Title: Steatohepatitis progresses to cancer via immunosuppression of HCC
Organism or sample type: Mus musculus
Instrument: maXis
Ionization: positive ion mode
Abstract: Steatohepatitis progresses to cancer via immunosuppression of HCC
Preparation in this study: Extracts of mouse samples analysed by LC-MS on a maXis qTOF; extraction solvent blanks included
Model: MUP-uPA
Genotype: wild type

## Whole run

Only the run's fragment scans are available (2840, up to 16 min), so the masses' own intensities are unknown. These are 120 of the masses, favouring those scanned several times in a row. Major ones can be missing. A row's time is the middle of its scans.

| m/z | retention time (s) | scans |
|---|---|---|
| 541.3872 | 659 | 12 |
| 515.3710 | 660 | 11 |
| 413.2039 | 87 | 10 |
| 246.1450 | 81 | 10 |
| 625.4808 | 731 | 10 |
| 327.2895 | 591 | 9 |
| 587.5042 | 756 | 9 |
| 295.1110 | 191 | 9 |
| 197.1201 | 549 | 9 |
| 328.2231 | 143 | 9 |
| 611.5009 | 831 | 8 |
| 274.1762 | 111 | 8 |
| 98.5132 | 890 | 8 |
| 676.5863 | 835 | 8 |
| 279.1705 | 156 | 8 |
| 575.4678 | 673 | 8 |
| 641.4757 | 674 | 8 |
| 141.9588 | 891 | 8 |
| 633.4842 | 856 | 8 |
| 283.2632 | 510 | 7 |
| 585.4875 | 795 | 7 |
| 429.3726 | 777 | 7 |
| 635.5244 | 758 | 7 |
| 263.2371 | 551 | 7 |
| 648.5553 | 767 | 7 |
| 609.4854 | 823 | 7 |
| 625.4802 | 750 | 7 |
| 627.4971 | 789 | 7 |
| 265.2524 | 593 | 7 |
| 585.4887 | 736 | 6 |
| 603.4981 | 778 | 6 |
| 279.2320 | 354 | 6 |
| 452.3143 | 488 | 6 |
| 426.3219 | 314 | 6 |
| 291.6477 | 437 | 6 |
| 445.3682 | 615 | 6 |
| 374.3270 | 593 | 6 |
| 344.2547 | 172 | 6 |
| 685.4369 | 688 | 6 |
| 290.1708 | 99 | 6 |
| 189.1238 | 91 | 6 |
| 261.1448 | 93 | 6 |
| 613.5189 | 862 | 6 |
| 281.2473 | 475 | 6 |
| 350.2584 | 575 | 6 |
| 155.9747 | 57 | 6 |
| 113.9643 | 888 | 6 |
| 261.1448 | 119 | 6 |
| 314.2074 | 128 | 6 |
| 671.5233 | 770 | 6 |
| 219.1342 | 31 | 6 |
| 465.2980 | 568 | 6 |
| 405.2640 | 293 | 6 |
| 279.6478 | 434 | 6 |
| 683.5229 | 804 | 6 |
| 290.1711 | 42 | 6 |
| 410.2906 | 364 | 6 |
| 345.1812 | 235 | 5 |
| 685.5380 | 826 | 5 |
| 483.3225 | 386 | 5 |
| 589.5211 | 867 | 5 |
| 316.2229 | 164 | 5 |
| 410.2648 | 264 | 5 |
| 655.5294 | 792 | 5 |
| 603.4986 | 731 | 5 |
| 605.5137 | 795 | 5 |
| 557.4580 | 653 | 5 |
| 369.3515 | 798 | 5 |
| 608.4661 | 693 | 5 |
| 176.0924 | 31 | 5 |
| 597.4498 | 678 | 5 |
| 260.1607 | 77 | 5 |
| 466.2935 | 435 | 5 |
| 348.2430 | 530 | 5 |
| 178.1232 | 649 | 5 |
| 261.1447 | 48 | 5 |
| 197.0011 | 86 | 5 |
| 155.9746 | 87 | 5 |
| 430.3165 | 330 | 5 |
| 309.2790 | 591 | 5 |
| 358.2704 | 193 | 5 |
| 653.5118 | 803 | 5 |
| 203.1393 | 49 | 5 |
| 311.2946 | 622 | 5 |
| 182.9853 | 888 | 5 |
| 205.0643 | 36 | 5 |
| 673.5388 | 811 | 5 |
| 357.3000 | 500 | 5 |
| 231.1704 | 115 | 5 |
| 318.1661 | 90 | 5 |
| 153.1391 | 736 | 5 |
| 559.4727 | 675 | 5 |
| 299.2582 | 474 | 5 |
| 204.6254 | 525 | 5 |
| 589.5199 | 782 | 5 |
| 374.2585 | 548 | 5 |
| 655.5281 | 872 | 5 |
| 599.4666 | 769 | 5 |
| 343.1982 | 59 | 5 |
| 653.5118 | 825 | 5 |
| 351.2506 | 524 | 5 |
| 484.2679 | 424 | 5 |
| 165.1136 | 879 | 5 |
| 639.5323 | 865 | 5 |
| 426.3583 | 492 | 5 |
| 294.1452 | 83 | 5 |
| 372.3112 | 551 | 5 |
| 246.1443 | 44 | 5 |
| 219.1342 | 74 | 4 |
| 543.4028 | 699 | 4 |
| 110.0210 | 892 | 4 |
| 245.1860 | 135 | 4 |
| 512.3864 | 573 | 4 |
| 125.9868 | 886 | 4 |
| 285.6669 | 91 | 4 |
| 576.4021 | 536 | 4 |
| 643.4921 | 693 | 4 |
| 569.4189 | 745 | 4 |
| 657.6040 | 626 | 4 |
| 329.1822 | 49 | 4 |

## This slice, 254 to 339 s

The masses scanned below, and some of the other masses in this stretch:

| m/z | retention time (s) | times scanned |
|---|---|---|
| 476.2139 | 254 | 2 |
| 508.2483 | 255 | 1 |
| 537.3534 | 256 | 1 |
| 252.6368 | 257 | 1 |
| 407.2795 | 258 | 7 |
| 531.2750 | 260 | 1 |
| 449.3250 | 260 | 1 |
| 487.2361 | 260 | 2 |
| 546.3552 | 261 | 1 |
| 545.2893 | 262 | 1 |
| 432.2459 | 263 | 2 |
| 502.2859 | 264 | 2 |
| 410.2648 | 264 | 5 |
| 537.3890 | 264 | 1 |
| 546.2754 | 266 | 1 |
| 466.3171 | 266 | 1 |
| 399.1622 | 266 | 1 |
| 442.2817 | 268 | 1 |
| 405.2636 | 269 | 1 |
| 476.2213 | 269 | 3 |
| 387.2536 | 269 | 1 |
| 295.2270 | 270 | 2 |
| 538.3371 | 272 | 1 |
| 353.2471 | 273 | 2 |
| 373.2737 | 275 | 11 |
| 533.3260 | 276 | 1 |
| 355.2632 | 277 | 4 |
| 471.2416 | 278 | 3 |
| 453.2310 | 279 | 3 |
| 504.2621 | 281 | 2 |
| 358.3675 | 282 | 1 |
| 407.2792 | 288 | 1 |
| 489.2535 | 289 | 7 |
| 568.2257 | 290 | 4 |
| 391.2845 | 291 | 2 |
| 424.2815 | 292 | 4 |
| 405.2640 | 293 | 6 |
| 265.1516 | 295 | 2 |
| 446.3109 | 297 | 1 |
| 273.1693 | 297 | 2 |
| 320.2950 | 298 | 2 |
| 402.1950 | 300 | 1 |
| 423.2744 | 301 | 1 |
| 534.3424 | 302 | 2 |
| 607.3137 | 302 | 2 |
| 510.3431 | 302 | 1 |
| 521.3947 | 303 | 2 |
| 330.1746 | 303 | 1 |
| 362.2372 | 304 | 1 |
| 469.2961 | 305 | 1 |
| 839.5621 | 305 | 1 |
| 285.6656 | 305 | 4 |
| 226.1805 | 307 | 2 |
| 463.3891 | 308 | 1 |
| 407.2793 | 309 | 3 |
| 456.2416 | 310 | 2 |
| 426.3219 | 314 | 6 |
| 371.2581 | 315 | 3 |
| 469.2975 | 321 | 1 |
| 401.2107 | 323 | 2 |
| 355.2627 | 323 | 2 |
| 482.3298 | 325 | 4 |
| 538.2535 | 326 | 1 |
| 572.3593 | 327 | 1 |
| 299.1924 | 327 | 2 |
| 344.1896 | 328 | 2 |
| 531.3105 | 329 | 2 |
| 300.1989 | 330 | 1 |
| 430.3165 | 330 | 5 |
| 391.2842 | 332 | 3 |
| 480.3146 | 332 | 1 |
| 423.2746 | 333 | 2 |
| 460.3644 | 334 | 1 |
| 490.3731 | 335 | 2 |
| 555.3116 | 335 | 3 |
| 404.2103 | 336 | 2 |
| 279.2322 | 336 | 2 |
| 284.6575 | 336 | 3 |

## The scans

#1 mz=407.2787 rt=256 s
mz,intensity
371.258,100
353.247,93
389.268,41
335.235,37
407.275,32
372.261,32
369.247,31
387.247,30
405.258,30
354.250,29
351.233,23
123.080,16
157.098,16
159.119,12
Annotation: Ion formula C24H39O5+; adduct and structure open. This scan alone may not settle the call.

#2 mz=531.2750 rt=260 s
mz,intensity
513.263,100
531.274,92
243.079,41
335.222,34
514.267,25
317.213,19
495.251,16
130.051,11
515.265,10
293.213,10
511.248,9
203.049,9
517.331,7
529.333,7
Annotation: Ion formula C33H39O6+; adduct and structure open. Estimated probability 0.91.
Annotated peaks:
531.274 C33H39O6+ (precursor)
513.263 C33H37O5+ (loss of H2O)
335.222 C20H31O4+
317.213 C20H29O3+
293.213 C18H29O3+

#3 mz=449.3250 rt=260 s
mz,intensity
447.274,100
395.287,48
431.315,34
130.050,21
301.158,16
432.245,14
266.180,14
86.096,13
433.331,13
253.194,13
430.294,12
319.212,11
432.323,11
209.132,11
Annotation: Neutral losses: H2O to 431.315. Small ions: 130.050 C5H8NO3+, 86.096 C5H12N+.

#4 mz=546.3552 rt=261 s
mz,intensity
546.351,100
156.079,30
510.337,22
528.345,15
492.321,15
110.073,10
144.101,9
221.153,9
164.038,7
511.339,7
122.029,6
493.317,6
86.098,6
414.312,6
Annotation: Neutral losses: H2O to 528.345, 2 H2O to 510.337.

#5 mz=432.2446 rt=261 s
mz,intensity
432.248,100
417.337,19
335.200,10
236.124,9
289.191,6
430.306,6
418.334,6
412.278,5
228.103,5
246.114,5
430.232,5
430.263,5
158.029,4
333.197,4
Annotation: Best ion formula, uncertain: C21H35N3NaO5+. Another ion of the same compound would help confirm this.

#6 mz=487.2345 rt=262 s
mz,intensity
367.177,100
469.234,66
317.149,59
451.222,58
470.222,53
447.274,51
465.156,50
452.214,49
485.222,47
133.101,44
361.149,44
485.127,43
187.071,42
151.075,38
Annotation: Best ion formula, uncertain: C24H39O8S+. This scan alone may not settle the call.

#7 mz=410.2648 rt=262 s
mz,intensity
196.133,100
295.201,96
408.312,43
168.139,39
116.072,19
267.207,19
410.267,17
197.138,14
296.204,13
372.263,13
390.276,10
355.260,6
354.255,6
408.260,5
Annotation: C21H36N3O5+; most likely C21H35N3O5 as [M+H]+. No structure assigned. Estimated probability 0.95. Class: Carboxylic acids and derivatives.
Annotated peaks:
410.267 C21H36N3O5+ (precursor)
355.260 C19H35N2O4+ (loss of C2HNO)
295.201 C16H27N2O3+
267.207 C15H27N2O2+
196.133 C11H18NO2+
168.139 C10H18NO+
116.072 C5H10NO2+

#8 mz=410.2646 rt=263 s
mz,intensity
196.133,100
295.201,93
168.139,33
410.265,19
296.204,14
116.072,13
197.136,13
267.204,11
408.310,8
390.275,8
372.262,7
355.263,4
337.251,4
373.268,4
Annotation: C21H36N3O5+; most likely C21H35N3O5 as [M+H]+. No structure assigned. Estimated probability 0.97.
Annotated peaks:
410.265 C21H36N3O5+ (precursor)
337.251 C19H33N2O3+ (loss of C2H3NO2)
295.201 C16H27N2O3+
196.133 C11H18NO2+
168.139 C10H18NO+
116.072 C5H10NO2+

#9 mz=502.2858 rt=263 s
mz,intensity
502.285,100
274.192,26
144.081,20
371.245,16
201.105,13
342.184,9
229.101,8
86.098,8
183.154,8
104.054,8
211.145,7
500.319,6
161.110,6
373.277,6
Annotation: Best ion formula, uncertain: C26H40N5O3S+. Estimated probability 0.57.
Annotated peaks:
502.285 C26H40N5O3S+ (precursor)
371.245 C21H31N4O2+
342.184 C19H24N3O3+
274.192 C16H24N3O+
211.145 C11H19N2O2+
201.105 C9H17N2OS+
144.081 C10H10N+

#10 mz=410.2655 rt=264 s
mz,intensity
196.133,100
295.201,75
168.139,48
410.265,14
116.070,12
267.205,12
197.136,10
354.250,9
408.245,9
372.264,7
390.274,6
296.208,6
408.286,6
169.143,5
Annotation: C21H36N3O5+; most likely C21H35N3O5 as [M+H]+. No structure assigned. Estimated probability 0.96.
Annotated peaks:
410.265 C21H36N3O5+ (precursor)
295.201 C16H27N2O3+
196.133 C11H18NO2+
168.139 C10H18NO+
116.070 C5H10NO2+

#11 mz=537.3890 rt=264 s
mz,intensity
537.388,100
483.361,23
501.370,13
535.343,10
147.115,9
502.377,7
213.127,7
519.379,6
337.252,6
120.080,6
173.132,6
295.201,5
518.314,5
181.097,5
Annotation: Ion formula C30H53N2O6+; adduct and structure open.

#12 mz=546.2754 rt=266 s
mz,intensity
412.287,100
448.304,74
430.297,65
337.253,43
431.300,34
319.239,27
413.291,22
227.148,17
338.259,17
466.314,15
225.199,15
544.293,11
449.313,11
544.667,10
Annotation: Best ion formula, uncertain: C26H44NO9S+. This scan alone may not settle the call.

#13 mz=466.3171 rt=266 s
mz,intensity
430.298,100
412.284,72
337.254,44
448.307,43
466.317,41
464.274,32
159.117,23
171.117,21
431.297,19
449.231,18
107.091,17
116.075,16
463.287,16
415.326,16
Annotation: [M+H]+ of C26H43NO6; a weak lead is glycocholic acid, CC(CCC(=O)NCC(=O)O)C1CCC2C3C(O)CC4CC(O)CCC4(C)C3CC(O)C12C or something close to it. Estimated probability 0.58.
Annotated peaks:
466.317 C26H44NO6+ (precursor)
448.307 C26H42NO5+ (loss of H2O)
430.298 C26H40NO4+ (loss of 2 H2O)
412.284 C26H38NO3+ (loss of 3 H2O)
337.254 C24H33O+
171.117 C13H15+
159.117 C12H15+

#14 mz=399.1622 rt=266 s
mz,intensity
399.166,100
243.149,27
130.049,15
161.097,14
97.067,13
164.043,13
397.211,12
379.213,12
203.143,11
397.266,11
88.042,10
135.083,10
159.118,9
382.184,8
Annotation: Small ions: 159.118 C12H15+.

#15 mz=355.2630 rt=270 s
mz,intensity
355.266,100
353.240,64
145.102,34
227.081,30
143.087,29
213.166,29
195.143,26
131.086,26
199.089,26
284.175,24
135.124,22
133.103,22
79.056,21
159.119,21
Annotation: Best ion formula, uncertain: C24H35O2+. Much of the strong signal is not assigned to this ion.

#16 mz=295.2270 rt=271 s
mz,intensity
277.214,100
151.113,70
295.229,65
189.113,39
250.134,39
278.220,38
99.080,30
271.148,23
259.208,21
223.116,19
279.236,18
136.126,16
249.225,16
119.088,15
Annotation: Ion formula C18H31O3+; adduct and structure open. Much of the strong signal is not assigned to this ion.

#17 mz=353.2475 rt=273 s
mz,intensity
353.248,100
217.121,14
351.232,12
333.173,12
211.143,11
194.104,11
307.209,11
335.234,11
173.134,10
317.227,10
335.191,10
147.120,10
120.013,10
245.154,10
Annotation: Best ion formula, uncertain: C24H33O2+. This scan alone may not settle the call.

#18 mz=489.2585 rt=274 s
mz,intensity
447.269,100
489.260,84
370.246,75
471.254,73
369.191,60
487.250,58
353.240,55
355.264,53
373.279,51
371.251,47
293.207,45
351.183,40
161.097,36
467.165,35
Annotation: Unknown.

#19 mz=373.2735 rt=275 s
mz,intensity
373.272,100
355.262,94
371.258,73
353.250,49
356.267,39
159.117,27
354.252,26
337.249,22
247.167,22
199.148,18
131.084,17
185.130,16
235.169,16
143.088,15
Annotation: Best ion formula, uncertain: C24H37O3+.

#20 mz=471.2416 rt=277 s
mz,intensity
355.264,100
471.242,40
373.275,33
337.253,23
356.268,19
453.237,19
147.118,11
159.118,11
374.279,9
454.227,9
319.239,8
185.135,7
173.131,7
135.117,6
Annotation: Ion formula C24H39O7S+; adduct and structure open. This scan alone may not settle the call.

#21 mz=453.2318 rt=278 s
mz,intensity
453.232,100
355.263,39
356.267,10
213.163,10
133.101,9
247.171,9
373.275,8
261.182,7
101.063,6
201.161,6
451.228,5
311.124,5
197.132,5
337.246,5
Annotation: Best ion formula, uncertain: C24H37O6S+. Another ion of the same compound would help confirm this. Estimated probability 0.66.
Annotated peaks:
373.275 C24H37O3+ (loss of SO3)
355.263 C24H35O2+ (loss of H2O4S)
247.171 C16H23O2+
213.163 C16H21+
133.101 C10H13+

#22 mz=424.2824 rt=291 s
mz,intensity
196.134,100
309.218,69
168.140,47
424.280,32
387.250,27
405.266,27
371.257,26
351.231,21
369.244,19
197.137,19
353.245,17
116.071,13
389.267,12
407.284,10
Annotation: C22H38N3O5+; most likely C22H37N3O5 as [M+H]+. No structure assigned. Estimated probability 0.94.
Annotated peaks:
424.280 C22H38N3O5+ (precursor)
389.267 C22H35N3O3+•
371.257 C19H35N2O5+ (loss of C3H3N)
369.244 C22H31N3O2+•
353.245 C19H33N2O4+ (loss of C3H5NO)
351.231 C22H29N3O+•
309.218 C17H29N2O3+
196.134 C11H18NO2+
116.071 C5H10NO2+

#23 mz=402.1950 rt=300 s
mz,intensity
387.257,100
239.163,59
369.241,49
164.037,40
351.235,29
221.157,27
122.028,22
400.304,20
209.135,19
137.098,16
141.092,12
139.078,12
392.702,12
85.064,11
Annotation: Small ions: 141.092 C8H13O2+.

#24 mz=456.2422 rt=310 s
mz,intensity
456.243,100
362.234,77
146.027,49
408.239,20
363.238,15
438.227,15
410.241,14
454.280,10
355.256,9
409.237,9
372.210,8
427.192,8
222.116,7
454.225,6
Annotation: Best ion formula, uncertain: C23H38NO6S+. Estimated probability 0.51.
Annotated peaks:
456.243 C23H38NO6S+ (precursor)
408.239 C22H34NO6+ (loss of CH4S)
362.234 C21H32NO4+ (loss of C2H6O2S)
222.116 C9H20NO3S+
146.027 C5H8NO2S+
Chance of each structure for C23H37NO6S [M+H]+:
0.14 20-Hydroxy-leukotriene E4, NC(CSC(C=CC=CC=CCC=CCCCCCO)C(O)CCCC(=O)O)C(=O)O
0.86 none of these

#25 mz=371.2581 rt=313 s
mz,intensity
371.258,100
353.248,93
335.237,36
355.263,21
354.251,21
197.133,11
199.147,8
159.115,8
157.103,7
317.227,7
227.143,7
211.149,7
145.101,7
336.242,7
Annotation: Ion formula C24H35O3+; adduct and structure open. Estimated probability 1.00. Class: Steroids and steroid derivatives.
Annotated peaks:
371.258 C24H35O3+ (precursor)
353.248 C24H33O2+ (loss of H2O)
335.237 C24H31O+ (loss of 2 H2O)
317.227 C24H29+ (loss of 3 H2O)
227.143 C16H19O+
211.149 C16H19+
197.133 C15H17+
157.103 C12H13+
145.101 C11H13+

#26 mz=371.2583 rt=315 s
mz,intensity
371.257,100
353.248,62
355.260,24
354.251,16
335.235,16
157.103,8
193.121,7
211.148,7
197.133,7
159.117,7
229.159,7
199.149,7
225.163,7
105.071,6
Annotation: Neutral losses: H2O to 353.248. Small ions: 159.117 C12H15+, 105.071 C8H9+.

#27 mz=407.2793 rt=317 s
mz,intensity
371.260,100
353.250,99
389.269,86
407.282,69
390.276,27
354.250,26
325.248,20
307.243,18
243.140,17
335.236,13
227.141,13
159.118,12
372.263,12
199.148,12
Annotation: Ion formula C24H39O5+; adduct and structure open. Estimated probability 1.00.
Annotated peaks:
407.282 C24H39O5+ (precursor)
390.276 C24H38O4+•
389.269 C24H37O4+ (loss of H2O)
371.260 C24H35O3+ (loss of 2 H2O)
353.250 C24H33O2+ (loss of 3 H2O)
307.243 C23H31+
199.148 C15H19+
159.118 C12H15+

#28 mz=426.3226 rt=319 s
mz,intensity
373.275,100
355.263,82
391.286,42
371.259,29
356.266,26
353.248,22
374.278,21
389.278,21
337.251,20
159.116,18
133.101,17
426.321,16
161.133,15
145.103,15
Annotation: C24H44NO5+; most likely C24H40O5 as [M+NH4]+. No structure assigned. Estimated probability 0.95.
Annotated peaks:
426.321 C24H44NO5+ (precursor)
391.286 C24H39O4+ (loss of H2O + NH3)
373.275 C24H37O3+ (loss of 2 H2O + NH3)
355.263 C24H35O2+
161.133 C12H17+
133.101 C10H13+
Chance of each structure for C24H40O5 [M+NH4]+:
0.13 Muricholic acid, CC(CCC(=O)O)C1CCC2C3C(O)C(O)C4CC(O)CCC4(C)C3CCC12C
0.05 3alpha,11beta,12beta-Trihydroxy-5beta-cholan-24-oic Acid, CC(CCC(=O)O)C1CCC2C3CCC4CC(O)CCC4(C)C3C(O)C(O)C12C
0.04 3a,4b,12a-Trihydroxy-5b-cholanoic acid, CC(CCC(=O)O)C1CCC2C3CCC4C(O)C(O)CCC4(C)C3CC(O)C12C
0.04 avicholic acid, CC(CCC(=O)O)C1C(O)CC2C3C(O)CC4CC(O)CCC4(C)C3CCC21C
0.04 1beta,3alpha,7alpha-Trihydroxy-5beta-cholan-24-oic Acid, CC(CCC(=O)O)C1CCC2C3C(O)CC4CC(O)CC(O)C4(C)C3CCC12C
0.70 none of these

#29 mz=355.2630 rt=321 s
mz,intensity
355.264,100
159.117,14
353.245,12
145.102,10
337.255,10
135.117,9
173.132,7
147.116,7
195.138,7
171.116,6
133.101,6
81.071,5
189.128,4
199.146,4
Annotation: Ion formula C24H35O2+; adduct and structure open. Possibly formed in the source. Estimated probability 0.99.
Annotated peaks:
355.264 C24H35O2+ (precursor)
337.255 C24H33O+ (loss of H2O)
195.138 C12H19O2+
189.128 C13H17O+
159.117 C12H15+
145.102 C11H13+
135.117 C10H15+
133.101 C10H13+

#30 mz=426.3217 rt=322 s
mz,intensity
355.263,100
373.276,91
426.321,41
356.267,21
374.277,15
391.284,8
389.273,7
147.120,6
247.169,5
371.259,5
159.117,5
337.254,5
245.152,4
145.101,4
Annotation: cholic acid, CC(CCC(=O)O)C1CCC2C3C(O)CC4CC(O)CCC4(C)C3CC(O)C12C or a close isomer (C24H40O5, [M+NH4]+). Estimated probability 0.92. Class: Steroids and steroid derivatives.
Annotated peaks:
426.321 C24H44NO5+ (precursor)
391.284 C24H39O4+ (loss of H2O + NH3)
373.276 C24H37O3+ (loss of 2 H2O + NH3)
355.263 C24H35O2+
337.254 C24H33O+
159.117 C12H15+
145.101 C11H13+
Chance of each structure for C24H40O5 [M+NH4]+:
0.36 cholic acid, CC(CCC(=O)O)C1CCC2C3C(O)CC4CC(O)CCC4(C)C3CC(O)C12C
0.16 Muricholic acid, CC(CCC(=O)O)C1CCC2C3C(O)C(O)C4CC(O)CCC4(C)C3CCC12C
0.05 1,3,12-Trihydroxycholan-24-oic acid, CC(CCC(=O)O)C1CCC2C3CCC4CC(O)CC(O)C4(C)C3CC(O)C12C
0.04 avicholic acid, CC(CCC(=O)O)C1C(O)CC2C3C(O)CC4CC(O)CCC4(C)C3CCC21C
0.04 6a,12a-Dihydroxylithocholic acid, CC(CCC(=O)O)C1CCC2C3CC(O)C4CC(O)CCC4(C)C3CC(O)C12C
0.35 none of these

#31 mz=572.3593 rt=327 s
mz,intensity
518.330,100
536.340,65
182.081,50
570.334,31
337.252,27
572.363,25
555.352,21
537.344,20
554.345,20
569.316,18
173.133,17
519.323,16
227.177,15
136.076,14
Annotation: Ion formula C33H50NO7+; adduct and structure open. Estimated probability 0.94.
Annotated peaks:
572.363 C33H50NO7+ (precursor)
536.340 C33H46NO5+ (loss of 2 H2O)
519.323 C29H45NO7+•
518.330 C33H44NO4+ (loss of 3 H2O)
337.252 C24H33O+
173.133 C13H17+
136.076 C8H10NO+

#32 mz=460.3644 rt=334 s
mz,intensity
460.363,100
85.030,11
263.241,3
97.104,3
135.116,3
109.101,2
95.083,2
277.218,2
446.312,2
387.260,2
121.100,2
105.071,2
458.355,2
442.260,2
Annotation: Small ions: 109.101 C8H13+, 105.071 C8H9+.

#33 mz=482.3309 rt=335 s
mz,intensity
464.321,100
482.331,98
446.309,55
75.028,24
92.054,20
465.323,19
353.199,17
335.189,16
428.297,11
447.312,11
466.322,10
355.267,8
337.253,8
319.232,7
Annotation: C27H48NO4S+; most likely C27H47NO4S as [M+H]+. No structure assigned. Estimated probability 0.93.
Annotated peaks:
464.321 C27H46NO3S+ (loss of H2O)
446.309 C27H44NO2S+ (loss of 2 H2O)
355.267 C21H39O2S+
337.253 C24H33O+
319.232 C17H35O3S+
92.054 C3H10NS+
Chance of each structure for C27H47NO4S [M+H]+:
0.26 CSCCNC(=O)CCC(C)C1CCC2C3C(O)C(O)C4CC(O)CCC4(C)C3CCC12C
0.11 CSCCNC(=O)CCC(C)C1CCC2C3C(O)CC4CC(O)CCC4(C)C3CC(O)C12C
0.07 CSCCNC1CCC2(C)C(C1)CC(O)C1C2CC(O)C2(C)C(C(C)CCC(=O)O)CCC12
0.56 none of these

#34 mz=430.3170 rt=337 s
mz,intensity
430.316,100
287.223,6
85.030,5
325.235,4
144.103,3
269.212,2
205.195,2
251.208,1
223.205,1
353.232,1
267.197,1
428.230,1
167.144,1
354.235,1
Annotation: CAR 16:1;O2, C23H43NO6, [M+H]+; acylcarnitine by its class-specific fragments.
Annotated peaks:
430.316 C23H44NO6+ (precursor)
353.232 C20H33O5+
287.223 C16H31O4+
269.212 C16H29O3+
267.197 C16H27O3+
223.205 C15H27O+
205.195 C15H25+
167.144 C11H19O+
144.103 C7H14NO2+
85.030 C4H5O2+

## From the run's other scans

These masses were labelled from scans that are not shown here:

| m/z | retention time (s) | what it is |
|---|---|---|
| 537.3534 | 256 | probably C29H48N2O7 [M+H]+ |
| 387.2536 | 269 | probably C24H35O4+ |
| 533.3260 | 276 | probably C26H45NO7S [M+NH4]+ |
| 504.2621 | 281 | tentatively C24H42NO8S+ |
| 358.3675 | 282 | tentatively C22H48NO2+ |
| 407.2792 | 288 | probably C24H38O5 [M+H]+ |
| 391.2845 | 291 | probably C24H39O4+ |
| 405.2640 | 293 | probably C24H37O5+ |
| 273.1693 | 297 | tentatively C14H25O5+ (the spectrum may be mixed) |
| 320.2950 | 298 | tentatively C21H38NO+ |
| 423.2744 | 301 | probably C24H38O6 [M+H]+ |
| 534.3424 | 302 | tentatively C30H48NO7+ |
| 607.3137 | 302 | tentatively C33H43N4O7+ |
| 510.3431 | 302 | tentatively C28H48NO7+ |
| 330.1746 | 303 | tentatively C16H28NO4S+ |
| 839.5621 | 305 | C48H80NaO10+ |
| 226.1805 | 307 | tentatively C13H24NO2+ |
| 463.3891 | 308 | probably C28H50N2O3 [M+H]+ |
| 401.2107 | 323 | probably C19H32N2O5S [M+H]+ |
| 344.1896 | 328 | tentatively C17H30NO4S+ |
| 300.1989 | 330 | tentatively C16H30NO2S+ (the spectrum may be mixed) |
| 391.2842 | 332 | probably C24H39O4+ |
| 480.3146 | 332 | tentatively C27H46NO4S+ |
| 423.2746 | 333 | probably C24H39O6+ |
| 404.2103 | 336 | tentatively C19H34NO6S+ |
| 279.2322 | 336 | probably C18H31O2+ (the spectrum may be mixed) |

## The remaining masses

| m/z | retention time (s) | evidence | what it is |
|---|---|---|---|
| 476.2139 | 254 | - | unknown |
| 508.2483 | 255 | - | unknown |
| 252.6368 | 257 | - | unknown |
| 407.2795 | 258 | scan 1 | probably C24H39O5+ |
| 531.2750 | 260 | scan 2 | C33H39O6+ |
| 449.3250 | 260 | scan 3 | unknown |
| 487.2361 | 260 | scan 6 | tentatively C24H39O8S+ |
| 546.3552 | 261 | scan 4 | unknown |
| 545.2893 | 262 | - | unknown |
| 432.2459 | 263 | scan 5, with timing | probably [M+Na]+ of the molecule that gives 410.2648 (C21H35N3O5) |
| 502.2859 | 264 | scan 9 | tentatively C26H40N5O3S+ |
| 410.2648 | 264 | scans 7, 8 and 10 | probably C21H35N3O5 [M+H]+ |
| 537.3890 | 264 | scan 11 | probably C30H53N2O6+ |
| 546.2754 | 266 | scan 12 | tentatively C26H44NO9S+ |
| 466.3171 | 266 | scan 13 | tentatively glycocholic acid or an isomer, C26H43NO6 [M+H]+ |
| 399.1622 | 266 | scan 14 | unknown |
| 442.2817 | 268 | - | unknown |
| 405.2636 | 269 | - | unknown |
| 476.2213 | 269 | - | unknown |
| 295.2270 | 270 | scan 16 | probably C18H31O3+ (the spectrum may be mixed) |
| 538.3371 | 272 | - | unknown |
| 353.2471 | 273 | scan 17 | tentatively C24H33O2+ |
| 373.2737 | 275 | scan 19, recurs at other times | tentatively C24H37O3+ (perhaps background, or a peak's tail) |
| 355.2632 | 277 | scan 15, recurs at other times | tentatively C24H35O2+ (the spectrum may be mixed) (perhaps background, or a peak's tail) |
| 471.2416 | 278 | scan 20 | probably C24H39O7S+ |
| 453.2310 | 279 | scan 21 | tentatively C24H37O6S+ |
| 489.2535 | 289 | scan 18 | unknown |
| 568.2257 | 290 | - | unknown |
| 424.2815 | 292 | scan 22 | probably C22H37N3O5 [M+H]+ |
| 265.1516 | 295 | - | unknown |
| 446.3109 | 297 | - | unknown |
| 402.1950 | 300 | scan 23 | unknown |
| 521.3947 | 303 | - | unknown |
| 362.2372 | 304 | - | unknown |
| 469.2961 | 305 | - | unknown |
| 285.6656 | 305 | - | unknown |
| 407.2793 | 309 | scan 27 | C24H39O5+ |
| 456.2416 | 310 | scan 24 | tentatively C23H38NO6S+ |
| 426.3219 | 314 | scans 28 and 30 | cholic acid or an isomer, C24H40O5 [M+NH4]+ |
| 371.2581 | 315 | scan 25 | C24H35O3+ |
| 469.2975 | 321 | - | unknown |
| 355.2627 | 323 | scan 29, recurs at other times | C24H35O2+ (perhaps background, or a peak's tail) |
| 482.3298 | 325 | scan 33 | probably C27H47NO4S [M+H]+ |
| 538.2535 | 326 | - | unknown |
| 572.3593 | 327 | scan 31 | C33H50NO7+ |
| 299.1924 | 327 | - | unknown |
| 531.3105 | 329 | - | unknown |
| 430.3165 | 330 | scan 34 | CAR 16:1;O2, C23H43NO6 [M+H]+ |
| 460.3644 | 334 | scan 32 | unknown |
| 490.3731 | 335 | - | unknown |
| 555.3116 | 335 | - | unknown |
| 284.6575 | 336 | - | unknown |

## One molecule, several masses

- At 264 s, 2 masses probably come from one molecule, C21H35N3O5: 410.2648 [M+H]+ and 432.2459 [M+Na]+.